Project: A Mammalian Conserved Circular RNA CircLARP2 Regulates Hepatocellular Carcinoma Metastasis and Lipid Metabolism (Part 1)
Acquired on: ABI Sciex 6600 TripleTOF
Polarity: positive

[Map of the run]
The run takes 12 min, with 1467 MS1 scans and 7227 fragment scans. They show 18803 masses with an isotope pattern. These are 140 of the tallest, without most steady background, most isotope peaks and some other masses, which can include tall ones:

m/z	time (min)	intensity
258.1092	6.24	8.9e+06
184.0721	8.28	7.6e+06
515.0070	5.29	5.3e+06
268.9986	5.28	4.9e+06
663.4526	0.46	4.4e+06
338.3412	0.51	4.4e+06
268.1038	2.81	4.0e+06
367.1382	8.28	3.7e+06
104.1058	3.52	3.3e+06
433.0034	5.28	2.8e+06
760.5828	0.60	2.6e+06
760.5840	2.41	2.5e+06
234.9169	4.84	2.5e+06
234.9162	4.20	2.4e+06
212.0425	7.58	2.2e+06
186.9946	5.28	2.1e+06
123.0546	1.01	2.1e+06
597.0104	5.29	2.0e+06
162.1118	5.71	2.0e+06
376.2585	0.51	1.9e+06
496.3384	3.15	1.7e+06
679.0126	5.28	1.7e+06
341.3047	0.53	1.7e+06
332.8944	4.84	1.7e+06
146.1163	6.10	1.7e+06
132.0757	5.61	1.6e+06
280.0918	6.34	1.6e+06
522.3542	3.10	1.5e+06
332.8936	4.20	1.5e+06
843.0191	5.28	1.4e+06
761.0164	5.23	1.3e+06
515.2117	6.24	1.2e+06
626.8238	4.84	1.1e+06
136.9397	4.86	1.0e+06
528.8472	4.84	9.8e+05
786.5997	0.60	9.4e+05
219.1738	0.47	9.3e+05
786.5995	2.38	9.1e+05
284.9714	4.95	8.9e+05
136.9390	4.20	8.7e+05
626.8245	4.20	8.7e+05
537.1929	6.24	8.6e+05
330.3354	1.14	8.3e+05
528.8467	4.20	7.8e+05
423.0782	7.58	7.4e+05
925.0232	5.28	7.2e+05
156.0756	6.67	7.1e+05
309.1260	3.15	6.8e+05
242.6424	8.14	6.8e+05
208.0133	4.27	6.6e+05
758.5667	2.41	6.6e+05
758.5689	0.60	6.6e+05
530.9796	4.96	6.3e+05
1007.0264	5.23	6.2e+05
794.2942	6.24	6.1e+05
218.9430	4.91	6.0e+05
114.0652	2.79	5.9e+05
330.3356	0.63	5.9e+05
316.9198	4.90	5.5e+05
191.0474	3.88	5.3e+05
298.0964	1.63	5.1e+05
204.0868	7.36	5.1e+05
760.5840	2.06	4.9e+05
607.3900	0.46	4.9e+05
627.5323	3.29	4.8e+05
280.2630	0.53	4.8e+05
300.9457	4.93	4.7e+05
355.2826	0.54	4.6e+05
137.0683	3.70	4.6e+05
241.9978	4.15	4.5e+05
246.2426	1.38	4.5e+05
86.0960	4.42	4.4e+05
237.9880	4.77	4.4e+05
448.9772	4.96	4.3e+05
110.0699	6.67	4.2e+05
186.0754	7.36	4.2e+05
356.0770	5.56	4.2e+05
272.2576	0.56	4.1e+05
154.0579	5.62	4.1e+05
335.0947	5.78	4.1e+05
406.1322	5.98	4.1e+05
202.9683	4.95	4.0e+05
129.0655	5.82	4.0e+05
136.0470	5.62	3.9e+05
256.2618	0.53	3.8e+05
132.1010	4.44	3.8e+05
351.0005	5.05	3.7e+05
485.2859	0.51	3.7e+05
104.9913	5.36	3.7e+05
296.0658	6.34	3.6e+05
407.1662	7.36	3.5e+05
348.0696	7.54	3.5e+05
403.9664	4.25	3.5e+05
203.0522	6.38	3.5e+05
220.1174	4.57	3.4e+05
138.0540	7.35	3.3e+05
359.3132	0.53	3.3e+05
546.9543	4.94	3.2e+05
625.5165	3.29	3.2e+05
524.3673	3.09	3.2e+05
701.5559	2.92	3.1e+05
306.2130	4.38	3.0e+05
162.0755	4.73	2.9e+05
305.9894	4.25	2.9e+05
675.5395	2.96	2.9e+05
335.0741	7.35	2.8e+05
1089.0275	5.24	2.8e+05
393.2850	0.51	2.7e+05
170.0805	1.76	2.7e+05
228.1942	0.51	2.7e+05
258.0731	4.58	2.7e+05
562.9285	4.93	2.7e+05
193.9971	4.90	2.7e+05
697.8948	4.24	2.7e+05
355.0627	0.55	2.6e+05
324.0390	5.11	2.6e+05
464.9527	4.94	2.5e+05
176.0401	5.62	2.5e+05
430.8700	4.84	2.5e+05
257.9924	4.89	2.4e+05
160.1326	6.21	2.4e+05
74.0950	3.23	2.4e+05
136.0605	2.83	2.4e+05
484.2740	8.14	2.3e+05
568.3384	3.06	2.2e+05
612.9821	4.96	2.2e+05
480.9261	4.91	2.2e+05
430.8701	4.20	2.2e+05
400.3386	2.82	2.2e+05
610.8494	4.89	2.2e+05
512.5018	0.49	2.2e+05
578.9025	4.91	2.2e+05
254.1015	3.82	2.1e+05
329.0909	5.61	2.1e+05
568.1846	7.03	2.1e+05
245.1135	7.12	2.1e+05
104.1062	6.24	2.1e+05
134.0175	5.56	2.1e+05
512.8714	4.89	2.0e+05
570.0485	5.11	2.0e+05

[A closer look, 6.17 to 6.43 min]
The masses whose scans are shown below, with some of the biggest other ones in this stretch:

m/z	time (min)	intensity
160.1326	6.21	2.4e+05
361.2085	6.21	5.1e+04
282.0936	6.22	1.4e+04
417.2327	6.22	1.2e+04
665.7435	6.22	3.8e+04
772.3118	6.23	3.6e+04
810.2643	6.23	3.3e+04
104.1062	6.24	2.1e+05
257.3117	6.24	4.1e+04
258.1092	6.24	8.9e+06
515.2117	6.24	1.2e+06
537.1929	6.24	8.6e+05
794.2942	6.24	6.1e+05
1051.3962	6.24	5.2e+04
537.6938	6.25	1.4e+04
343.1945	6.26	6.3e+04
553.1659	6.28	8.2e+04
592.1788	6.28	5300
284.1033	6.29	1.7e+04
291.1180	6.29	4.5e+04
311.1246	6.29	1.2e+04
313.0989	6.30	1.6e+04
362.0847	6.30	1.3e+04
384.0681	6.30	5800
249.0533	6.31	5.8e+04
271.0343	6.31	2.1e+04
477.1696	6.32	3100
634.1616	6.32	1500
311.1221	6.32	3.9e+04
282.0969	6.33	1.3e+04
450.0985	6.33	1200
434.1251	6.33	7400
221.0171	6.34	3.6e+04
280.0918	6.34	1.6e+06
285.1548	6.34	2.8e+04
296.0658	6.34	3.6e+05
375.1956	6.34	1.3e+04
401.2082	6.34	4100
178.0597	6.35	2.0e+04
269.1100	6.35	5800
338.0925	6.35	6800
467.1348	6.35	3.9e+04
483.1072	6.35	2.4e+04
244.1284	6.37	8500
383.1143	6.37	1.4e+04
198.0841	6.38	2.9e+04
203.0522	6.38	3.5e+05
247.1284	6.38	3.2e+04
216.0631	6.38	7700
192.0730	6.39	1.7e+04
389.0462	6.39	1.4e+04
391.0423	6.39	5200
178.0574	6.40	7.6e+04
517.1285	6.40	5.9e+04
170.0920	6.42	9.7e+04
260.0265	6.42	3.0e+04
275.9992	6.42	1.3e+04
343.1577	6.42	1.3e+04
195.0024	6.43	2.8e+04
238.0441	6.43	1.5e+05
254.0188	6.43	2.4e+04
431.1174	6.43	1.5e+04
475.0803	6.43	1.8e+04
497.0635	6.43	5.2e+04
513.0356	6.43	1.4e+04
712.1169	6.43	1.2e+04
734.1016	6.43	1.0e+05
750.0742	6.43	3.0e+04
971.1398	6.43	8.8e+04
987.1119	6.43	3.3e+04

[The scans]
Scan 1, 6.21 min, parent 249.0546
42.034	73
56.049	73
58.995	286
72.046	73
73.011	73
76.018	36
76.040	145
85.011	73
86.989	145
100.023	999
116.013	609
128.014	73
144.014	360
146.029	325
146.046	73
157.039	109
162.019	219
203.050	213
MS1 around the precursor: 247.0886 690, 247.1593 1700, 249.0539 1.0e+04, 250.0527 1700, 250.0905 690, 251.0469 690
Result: Likely formula C8H12N2O5S ([M+H]+, ion C8H13N2O5S+).

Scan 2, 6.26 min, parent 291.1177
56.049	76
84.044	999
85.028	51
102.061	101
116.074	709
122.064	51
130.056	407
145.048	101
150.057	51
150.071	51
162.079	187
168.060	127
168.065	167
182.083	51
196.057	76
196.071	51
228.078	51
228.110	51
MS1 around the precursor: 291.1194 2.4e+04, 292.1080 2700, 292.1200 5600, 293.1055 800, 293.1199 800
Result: Likely formula C11H18N2O7 ([M+H]+, ion C11H19N2O7+). Much of the strong signal is not assigned to this ion.

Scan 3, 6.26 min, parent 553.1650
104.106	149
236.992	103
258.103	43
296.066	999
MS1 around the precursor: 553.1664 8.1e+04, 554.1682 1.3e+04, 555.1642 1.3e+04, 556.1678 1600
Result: Tentative composition C16H40KN2O12P2+. This ion alone may not settle the call. Estimated probability 0.89.
Peak assignments:
  m/z 104.106 C5H14NO+

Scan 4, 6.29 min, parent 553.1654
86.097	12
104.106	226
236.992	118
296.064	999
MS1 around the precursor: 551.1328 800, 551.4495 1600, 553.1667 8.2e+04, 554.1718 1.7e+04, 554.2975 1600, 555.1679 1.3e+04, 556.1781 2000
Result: The ion is C16H40KN2O12P2+. This ion alone may not settle the call. Estimated probability 0.93.
Peak assignments:
  m/z 104.106 C5H14NO+

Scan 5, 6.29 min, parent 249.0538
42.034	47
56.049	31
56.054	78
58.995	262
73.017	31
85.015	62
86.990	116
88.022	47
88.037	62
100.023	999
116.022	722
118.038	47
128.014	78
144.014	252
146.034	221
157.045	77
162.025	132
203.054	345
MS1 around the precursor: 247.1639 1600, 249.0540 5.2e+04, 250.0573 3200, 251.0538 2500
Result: The ion is C8H13N2O5S+. A better scan would help confirm this.

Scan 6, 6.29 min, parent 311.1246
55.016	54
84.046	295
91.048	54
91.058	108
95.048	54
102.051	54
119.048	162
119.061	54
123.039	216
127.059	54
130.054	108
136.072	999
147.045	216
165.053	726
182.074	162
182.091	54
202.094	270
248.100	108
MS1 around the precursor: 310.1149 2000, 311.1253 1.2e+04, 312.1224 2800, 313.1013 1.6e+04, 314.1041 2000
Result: Likely Glutamyltyrosine, NC(CCC(=O)NC(Cc1ccc(O)cc1)C(=O)O)C(=O)O (C14H18N2O6, [M+H]+). Estimated probability 0.83. Likely class: Carboxylic acids and derivatives. A better scan would help confirm this.
Ranked candidates for C14H18N2O6 [M+H]+:
  Glutamyltyrosine, NC(CCC(=O)NC(Cc1ccc(O)cc1)C(=O)O)C(=O)O, p=0.83
  not listed, p=0.17
Peak assignments:
  m/z 95.048 C6H7O+ (piece *c1ccc(O)cc1)
  m/z 119.061 C7H7N2+
  m/z 123.039 C2H7N2O4+
  m/z 147.045 C9H7O2+

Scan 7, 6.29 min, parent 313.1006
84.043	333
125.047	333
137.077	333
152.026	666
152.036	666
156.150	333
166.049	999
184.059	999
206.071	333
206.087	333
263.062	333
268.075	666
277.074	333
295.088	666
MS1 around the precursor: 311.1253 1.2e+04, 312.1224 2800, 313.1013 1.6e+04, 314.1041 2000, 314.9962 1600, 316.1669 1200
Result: Appears at about the same time as scan 2, and together they fit one molecule, C11H18N2O7, as [M+H]+ there and [M+Na]+ here. The ion is then C11H18N2NaO7+.
Peak assignments:
  m/z 166.049 C8H8NO3+
  m/z 295.088 C11H16N2NaO6+ loss of H2O

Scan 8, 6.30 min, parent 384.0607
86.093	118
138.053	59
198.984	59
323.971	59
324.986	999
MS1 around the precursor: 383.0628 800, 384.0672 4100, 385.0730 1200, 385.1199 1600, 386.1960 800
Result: Neutral losses: C3H9N to 324.986. Ranked ion formulas (unconfirmed): C18H14ClF3NO3+, score 0.28.

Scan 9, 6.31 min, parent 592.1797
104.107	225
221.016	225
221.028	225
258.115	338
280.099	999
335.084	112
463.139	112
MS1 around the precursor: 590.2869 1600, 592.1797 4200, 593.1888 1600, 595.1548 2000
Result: Neutral losses: C5H7NO3 to 463.139. Fragments with one fitting formula: 104.107 C5H14NO+. Ranked ion formulas (unconfirmed): C23H34N3O13S+, score 0.14.

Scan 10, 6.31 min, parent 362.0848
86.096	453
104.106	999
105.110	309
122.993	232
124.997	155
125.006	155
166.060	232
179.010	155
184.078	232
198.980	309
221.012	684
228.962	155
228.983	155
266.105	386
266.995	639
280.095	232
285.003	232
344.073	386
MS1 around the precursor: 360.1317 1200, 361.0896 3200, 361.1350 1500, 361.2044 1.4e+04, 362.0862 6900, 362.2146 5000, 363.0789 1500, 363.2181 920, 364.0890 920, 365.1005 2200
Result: Neutral losses: H2O to 344.073. Fragments with one fitting formula: 104.106 C5H14NO+, 86.096 C5H12N+.

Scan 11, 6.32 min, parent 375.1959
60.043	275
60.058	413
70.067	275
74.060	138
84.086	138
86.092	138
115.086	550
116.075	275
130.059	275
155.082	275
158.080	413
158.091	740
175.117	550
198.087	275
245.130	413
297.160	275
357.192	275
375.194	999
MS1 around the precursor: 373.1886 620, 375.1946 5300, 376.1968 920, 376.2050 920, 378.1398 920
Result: Fragments with one fitting formula: 115.086 C5H11N2O+, 74.060 C3H8NO+.

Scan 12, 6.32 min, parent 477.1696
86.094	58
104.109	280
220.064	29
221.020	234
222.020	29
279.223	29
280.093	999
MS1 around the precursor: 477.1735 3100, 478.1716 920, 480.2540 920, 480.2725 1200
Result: Ranked ion formulas (unconfirmed): C19H29N2O12+, score 0.09.

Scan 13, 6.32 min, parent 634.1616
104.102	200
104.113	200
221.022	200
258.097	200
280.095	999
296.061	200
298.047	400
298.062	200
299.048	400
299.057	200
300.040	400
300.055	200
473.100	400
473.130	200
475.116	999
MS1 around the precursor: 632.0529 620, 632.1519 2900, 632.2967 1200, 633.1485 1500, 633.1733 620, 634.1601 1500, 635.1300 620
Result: Ranked ion formulas (unconfirmed): C25H32NO18+, score 0.43.

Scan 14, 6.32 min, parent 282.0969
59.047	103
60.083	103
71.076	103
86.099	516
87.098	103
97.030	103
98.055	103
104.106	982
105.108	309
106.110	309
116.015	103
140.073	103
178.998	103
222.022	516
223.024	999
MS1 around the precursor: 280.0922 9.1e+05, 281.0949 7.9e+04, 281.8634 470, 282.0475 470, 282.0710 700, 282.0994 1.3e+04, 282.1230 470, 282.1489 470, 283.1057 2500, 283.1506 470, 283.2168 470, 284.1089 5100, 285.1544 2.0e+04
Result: Neutral losses: C3H9N to 223.024.

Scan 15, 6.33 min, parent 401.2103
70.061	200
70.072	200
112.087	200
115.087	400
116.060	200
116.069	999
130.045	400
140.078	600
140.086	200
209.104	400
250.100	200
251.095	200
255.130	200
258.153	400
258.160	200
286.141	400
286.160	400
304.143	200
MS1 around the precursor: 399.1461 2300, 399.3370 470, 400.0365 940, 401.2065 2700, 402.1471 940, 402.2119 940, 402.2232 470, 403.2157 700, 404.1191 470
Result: Likely formula C16H28N6O6 ([M+H]+, ion C16H29N6O6+). Estimated probability 0.87. Likely class: Polypeptides. A better scan would help confirm this.
Peak assignments:
  m/z 112.087 C5H10N3+
  m/z 115.087 C5H11N2O+
  m/z 209.104 C9H13N4O2+
  m/z 255.130 C7H19N4O6+
  m/z 258.160 C15H20N3O+

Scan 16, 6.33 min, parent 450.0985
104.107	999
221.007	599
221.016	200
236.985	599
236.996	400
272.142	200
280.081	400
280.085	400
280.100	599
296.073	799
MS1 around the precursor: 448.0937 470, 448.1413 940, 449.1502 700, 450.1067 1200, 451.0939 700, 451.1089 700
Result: Fragments with one fitting formula: 104.107 C5H14NO+. Ranked ion formulas (unconfirmed): C19H20N3O8S+, score 0.16.

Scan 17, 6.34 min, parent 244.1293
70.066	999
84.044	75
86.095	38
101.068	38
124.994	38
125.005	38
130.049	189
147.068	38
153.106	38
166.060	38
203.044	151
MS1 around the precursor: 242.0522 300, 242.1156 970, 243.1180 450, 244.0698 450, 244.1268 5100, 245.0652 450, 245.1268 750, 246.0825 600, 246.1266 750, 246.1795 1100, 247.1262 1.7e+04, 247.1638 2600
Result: Likely Pro-Gln, NC(=O)CCC(NC(=O)C1CCCN1)C(=O)O or a close isomer (C10H17N3O4, [M+H]+). Estimated probability 0.82. Likely class: Carboxylic acids and derivatives.
Peak assignments:
  m/z 70.066 C4H8N+
  m/z 84.044 C4H6NO+
  m/z 130.049 C5H8NO3+

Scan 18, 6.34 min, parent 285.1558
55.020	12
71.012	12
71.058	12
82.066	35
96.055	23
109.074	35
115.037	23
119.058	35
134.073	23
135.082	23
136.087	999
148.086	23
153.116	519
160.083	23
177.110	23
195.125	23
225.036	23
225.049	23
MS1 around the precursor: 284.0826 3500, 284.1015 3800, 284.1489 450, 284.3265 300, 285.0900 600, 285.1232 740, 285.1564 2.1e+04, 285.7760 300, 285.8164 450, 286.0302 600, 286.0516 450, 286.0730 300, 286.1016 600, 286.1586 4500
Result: Tentative composition C12H21N4O4+. This ion alone may not settle the call. Estimated probability 0.84.
Peak assignments:
  m/z 136.087 C7H10N3+

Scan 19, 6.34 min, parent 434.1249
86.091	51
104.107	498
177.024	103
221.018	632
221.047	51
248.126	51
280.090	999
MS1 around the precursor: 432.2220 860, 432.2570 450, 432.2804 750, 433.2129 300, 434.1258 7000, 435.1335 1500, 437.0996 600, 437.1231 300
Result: Fragments with one fitting formula: 104.107 C5H14NO+. Ranked ion formulas (unconfirmed): C15H25NNaO12+, score 0.26.

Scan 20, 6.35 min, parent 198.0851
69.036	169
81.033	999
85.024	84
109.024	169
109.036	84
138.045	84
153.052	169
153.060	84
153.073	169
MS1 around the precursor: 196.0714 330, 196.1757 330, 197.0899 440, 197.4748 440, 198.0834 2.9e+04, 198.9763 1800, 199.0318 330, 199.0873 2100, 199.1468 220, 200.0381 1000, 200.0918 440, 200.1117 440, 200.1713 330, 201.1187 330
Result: Likely Citrulline, NC(=O)NCCCC(N)C(=O)O (C6H13N3O3, [M+Na]+). This ion alone may not settle the call. Estimated probability 0.75.
Peak assignments:
  m/z 81.033 C5H5O+
  m/z 109.036 C3H6N2NaO+ loss of C3H7NO2

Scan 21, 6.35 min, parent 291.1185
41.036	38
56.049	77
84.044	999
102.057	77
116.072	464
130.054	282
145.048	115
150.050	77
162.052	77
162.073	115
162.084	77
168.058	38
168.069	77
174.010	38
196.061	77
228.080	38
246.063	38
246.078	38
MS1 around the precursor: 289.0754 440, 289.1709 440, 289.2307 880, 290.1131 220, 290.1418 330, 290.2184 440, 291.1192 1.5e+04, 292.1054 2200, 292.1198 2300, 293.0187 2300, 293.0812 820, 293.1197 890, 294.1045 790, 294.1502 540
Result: Likely formula C11H18N2O7 ([M+H]+, ion C11H19N2O7+). Estimated probability 0.88. Likely class: Carboxylic acids and derivatives.
Ranked candidates for C11H18N2O7 [M+H]+:
  COC(=O)CCC(NC(=O)CCC(N)C(=O)O)C(=O)O (in silico), p=0.19
  not listed, p=0.81
Peak assignments:
  m/z 56.049 C3H6N+
  m/z 84.044 C4H6NO+
  m/z 196.061 C9H10NO4+

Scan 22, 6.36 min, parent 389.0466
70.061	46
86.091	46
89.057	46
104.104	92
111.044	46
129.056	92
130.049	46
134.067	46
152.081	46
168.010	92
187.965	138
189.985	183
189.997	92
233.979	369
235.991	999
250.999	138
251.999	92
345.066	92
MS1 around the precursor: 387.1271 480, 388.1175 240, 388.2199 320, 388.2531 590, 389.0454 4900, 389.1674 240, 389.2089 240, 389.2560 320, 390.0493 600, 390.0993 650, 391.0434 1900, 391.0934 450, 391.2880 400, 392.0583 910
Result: Ranked ion formulas (unconfirmed): C10H15N4NaO9P+, score 0.42.

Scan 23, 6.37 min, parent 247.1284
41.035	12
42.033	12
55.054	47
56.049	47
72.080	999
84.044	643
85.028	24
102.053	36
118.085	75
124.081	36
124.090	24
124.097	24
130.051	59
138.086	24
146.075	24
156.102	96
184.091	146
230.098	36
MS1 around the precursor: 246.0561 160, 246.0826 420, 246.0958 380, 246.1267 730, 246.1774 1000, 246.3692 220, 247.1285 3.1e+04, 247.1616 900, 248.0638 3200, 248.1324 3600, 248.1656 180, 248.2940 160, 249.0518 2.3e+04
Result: Tentatively gamma-glutamylvaline, CC(C)C(NC(=O)CCC(N)C(=O)O)C(=O)O (C10H18N2O5, [M+H]+). Estimated probability 0.70. Likely class: Carboxylic acids and derivatives.
Ranked candidates for C10H18N2O5 [M+H]+:
  gamma-glutamylvaline, CC(C)C(NC(=O)CCC(N)C(=O)O)C(=O)O, p=0.70
  2-amino-5-[[(1S)-1-carboxybutyl]amino]-5-oxopentanoic acid, CCCC(NC(=O)CCC(N)C(=O)O)C(=O)O, p=0.04
  not listed, p=0.26
Peak assignments:
  m/z 55.054 C4H7+
  m/z 56.049 C3H6N+
  m/z 72.080 C4H10N+
  m/z 84.044 C4H6NO+
  m/z 118.085 C5H12NO2+
  m/z 130.051 C5H8NO3+
  m/z 156.102 C8H14NO2+ loss of C2H5NO3

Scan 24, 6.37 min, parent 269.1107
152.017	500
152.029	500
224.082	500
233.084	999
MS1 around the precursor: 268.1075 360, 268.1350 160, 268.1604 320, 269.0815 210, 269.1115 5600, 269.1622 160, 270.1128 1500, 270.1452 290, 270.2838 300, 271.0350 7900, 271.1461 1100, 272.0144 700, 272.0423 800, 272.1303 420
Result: Comes out with scan 23, and together they fit one molecule, C10H18N2O5, as [M+H]+ there and [M+Na]+ here. The ion is then C10H18N2NaO5+.

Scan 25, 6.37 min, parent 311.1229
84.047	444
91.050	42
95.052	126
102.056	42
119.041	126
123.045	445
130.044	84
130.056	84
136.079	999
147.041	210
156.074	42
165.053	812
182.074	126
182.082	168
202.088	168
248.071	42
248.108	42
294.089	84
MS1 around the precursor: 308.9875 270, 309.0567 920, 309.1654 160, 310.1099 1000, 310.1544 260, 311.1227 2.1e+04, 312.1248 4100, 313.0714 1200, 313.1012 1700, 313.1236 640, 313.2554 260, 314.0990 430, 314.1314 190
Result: Tentative composition C14H19N2O6+. This ion alone may not settle the call. Much of the strong signal is not assigned to this ion.

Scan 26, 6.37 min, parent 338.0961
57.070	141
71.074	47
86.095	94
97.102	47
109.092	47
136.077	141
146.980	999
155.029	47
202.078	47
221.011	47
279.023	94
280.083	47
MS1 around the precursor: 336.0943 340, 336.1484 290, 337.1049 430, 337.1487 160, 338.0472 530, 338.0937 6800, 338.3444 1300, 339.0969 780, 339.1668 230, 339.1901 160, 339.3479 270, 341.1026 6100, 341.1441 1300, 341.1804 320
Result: Fragments with one fitting formula: 57.070 C4H9+. Ranked ion formulas (unconfirmed): C14H16N3O7+, score 0.09.

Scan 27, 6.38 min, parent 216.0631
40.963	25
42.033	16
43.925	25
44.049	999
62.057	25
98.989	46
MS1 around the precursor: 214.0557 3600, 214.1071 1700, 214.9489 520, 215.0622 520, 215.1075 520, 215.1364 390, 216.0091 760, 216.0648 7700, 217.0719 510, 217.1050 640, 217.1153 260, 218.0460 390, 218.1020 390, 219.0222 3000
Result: Likely glycerol-3-phosphoethanolamine, NCCOP(=O)(O)OCC(O)CO (C5H14NO6P, [M+H]+). Estimated probability 0.77.
Ranked candidates for C5H14NO6P [M+H]+:
  glycerol-3-phosphoethanolamine, NCCOP(=O)(O)OCC(O)CO, p=0.77
  not listed, p=0.23
Peak assignments:
  m/z 44.049 C2H6N+

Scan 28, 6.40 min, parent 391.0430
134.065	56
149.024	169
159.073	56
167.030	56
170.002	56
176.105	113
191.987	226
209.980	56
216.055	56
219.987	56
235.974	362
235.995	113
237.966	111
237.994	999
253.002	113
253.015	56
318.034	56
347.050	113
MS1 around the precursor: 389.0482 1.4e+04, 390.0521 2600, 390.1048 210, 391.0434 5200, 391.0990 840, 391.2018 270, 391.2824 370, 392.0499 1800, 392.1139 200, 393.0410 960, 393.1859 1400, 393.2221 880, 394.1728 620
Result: Likely inorganic or metal-containing ion. A better scan would help confirm this. Estimated probability 0.78.

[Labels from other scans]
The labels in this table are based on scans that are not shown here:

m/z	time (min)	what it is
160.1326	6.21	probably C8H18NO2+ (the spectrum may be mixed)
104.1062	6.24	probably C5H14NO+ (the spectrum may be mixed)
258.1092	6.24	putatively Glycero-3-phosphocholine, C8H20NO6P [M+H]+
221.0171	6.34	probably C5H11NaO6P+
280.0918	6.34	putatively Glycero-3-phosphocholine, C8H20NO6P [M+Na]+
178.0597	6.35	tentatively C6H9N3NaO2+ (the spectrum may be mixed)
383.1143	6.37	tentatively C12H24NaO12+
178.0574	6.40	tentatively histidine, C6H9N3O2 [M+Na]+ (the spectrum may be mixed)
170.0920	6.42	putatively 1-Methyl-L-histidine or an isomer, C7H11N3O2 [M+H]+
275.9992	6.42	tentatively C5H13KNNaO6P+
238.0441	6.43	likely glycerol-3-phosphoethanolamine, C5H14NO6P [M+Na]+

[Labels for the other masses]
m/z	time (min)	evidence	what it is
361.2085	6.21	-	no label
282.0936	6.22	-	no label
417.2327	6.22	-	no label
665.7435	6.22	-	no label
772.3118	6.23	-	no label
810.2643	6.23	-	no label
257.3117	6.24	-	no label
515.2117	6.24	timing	probably [2M+H]+ of the molecule that gives 258.1092 (putatively Glycero-3-phosphocholine)
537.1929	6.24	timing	probably [2M+Na]+ of the molecule that gives 258.1092 (putatively Glycero-3-phosphocholine)
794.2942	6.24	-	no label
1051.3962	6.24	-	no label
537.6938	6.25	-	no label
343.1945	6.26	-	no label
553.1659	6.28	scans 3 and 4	tentatively C16H40KN2O12P2+
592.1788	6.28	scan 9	no label
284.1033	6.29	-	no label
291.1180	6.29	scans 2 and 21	probably C11H18N2O7 [M+H]+ (the spectrum may be mixed)
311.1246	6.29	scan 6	likely Glutamyltyrosine, C14H18N2O6 [M+H]+
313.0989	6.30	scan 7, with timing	probably [M+Na]+ of the molecule that gives 291.1180 (C11H18N2O7)
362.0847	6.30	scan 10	no label
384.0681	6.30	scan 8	no label
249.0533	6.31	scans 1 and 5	probably C8H12N2O5S [M+H]+
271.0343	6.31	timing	probably [M+Na]+ of the molecule that gives 249.0533 (C8H12N2O5S)
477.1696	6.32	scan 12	no label
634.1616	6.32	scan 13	no label
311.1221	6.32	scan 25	tentatively C14H19N2O6+ (the spectrum may be mixed)
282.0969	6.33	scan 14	no label
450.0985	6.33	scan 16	no label
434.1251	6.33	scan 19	no label
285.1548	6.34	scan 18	tentatively C12H21N4O4+
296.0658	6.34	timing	probably [M+K]+ of the molecule that gives 280.0918 (putatively Glycero-3-phosphocholine)
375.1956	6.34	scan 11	no label
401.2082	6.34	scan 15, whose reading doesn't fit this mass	no label
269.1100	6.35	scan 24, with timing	probably [M+Na]+ of the molecule that gives 247.1284 (tentatively gamma-glutamylvaline)
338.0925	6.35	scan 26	no label
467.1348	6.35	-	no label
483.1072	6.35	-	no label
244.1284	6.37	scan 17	likely Pro-Gln or an isomer, C10H17N3O4 [M+H]+
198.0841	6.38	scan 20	likely Citrulline, C6H13N3O3 [M+Na]+
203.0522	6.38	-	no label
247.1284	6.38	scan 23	tentatively gamma-glutamylvaline, C10H18N2O5 [M+H]+
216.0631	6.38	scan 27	likely glycerol-3-phosphoethanolamine, C5H14NO6P [M+H]+
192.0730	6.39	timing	probably [M+Na]+ of the molecule that gives 170.0920 (putatively 1-Methyl-L-histidine or an isomer)
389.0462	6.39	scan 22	no label
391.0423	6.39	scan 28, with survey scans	probably an isotope peak of 389.0462
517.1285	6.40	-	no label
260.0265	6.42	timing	probably [M+2Na-H]+ of the molecule that gives 238.0441 (likely glycerol-3-phosphoethanolamine)
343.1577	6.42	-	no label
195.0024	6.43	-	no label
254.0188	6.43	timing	probably [M+K]+ of the molecule that gives 238.0441 (likely glycerol-3-phosphoethanolamine)
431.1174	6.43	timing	probably [2M+H]+ of the molecule that gives 238.0441 (likely glycerol-3-phosphoethanolamine)
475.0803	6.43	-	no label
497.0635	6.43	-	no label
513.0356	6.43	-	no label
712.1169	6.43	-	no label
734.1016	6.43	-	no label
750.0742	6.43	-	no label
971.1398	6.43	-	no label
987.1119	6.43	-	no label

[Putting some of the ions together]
- At 6.24 min, 3 masses probably come from one molecule, putatively Glycero-3-phosphocholine (C8H20NO6P): 258.1092 [M+H]+, 515.2117 [2M+H]+ and 537.1929 [2M+Na]+.
- At 6.29 min, 2 masses probably come from one molecule, C11H18N2O7: 291.1180 [M+H]+ and 313.0989 [M+Na]+.
- At 6.31 min, 2 masses probably come from one molecule, C8H12N2O5S: 249.0533 [M+H]+ and 271.0343 [M+Na]+.
- At 6.34 min, 2 masses probably come from one molecule, putatively Glycero-3-phosphocholine (C8H20NO6P): 280.0918 [M+Na]+ and 296.0658 [M+K]+.
- At 6.38 min, 2 masses probably come from one molecule, tentatively gamma-glutamylvaline (C10H18N2O5): 247.1284 [M+H]+ and 269.1100 [M+Na]+.
- At 6.42 min, 2 masses probably come from one molecule, putatively 1-Methyl-L-histidine or an isomer (C7H11N3O2): 170.0920 [M+H]+ and 192.0730 [M+Na]+.
- At 6.43 min, 4 masses probably come from one molecule, likely glycerol-3-phosphoethanolamine (C5H14NO6P): 238.0441 [M+Na]+, 254.0188 [M+K]+, 260.0265 [M+2Na-H]+ and 431.1174 [2M+H]+.